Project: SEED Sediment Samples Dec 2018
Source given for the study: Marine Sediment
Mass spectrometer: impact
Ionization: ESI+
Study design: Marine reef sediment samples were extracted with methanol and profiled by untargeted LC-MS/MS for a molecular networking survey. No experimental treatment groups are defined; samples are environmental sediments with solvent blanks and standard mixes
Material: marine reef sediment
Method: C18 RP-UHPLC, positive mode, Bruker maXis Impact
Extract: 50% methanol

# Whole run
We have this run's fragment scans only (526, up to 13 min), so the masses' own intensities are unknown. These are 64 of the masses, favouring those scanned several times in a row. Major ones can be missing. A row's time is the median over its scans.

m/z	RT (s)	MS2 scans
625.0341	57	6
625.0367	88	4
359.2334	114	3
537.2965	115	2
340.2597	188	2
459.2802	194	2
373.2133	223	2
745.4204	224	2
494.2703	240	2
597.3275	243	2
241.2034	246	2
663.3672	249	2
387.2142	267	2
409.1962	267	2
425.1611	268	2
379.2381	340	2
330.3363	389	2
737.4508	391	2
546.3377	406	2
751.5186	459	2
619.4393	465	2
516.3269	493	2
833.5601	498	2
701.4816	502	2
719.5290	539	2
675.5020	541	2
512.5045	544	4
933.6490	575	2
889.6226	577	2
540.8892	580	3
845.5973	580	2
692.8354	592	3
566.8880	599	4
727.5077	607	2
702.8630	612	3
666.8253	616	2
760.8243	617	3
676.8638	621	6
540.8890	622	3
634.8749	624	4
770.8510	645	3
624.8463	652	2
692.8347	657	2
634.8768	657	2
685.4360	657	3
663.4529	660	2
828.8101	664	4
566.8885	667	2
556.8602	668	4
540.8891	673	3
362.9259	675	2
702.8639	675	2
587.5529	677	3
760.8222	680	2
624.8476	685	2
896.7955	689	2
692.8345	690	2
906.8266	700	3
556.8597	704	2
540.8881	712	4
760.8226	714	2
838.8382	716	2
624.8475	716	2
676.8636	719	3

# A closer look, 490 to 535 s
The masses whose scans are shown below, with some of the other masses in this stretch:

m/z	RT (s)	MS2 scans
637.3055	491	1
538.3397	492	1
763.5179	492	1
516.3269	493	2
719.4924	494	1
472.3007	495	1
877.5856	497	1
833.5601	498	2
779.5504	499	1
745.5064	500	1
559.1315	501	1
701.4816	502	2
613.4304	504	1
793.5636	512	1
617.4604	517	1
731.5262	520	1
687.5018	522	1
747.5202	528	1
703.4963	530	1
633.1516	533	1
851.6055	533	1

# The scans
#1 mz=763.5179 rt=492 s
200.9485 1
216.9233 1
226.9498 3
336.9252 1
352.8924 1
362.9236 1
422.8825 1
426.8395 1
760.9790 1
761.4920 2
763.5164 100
Best ion formula, uncertain: C38H76NaO13+. A better scan would help confirm this.

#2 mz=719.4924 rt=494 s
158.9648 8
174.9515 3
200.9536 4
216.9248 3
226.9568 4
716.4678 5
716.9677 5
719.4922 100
Best ion formula, uncertain: C36H72NaO12+. Another ion of the same compound would help confirm this.

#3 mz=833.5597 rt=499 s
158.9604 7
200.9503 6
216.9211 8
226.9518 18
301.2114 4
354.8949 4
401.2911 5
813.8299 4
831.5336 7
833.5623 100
Best ion formula, uncertain: C42H82NaO14+. Another ion of the same compound would help confirm this.

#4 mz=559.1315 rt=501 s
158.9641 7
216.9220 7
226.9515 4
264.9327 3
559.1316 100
Reads as siloxane background ion. A better scan would help confirm this. Confidence 0.93.

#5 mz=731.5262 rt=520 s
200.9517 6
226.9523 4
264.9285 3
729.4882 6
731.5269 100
Best ion formula, uncertain: C38H76NaO11+. A better scan would help confirm this.

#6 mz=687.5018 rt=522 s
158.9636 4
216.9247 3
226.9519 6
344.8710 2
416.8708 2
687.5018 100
Reads as inorganic or metal-containing ion. Confidence 0.65.

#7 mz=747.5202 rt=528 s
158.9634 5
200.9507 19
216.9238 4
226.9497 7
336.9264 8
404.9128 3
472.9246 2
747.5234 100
Best ion formula, uncertain: C38H76NaO12+. A better scan would help confirm this.

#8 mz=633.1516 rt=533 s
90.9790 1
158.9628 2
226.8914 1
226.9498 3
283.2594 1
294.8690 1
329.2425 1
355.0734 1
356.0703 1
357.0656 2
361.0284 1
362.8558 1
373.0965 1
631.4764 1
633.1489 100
Best ion formula, uncertain: C33H31Cl2N4O3S+. A better scan would help confirm this.

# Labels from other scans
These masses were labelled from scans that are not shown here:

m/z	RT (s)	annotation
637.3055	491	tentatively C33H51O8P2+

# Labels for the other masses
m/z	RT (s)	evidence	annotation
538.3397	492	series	likely an ethoxylated polymer, one of a series 44.026 Da apart in neutral mass
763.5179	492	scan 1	tentatively C38H76NaO13+
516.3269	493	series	likely an ethoxylated polymer, one of a series 44.026 Da apart in neutral mass
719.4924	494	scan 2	tentatively C36H72NaO12+
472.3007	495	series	likely an ethoxylated polymer, one of a series 44.026 Da apart in neutral mass
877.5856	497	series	likely an ethoxylated polymer, one of a series 44.026 Da apart in neutral mass
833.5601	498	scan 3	tentatively C42H82NaO14+, in a PEG-type series, so probably a contaminant
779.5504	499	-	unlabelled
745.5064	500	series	likely an ethoxylated polymer, one of a series 44.026 Da apart in neutral mass
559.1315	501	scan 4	probably a siloxane background ion
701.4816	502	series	likely an ethoxylated polymer, one of a series 44.026 Da apart in neutral mass
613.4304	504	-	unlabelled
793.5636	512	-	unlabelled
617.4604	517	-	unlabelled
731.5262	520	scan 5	tentatively C38H76NaO11+
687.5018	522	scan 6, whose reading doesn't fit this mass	unlabelled
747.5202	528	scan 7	tentatively C38H76NaO12+
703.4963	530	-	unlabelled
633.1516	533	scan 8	tentatively C33H31Cl2N4O3S+
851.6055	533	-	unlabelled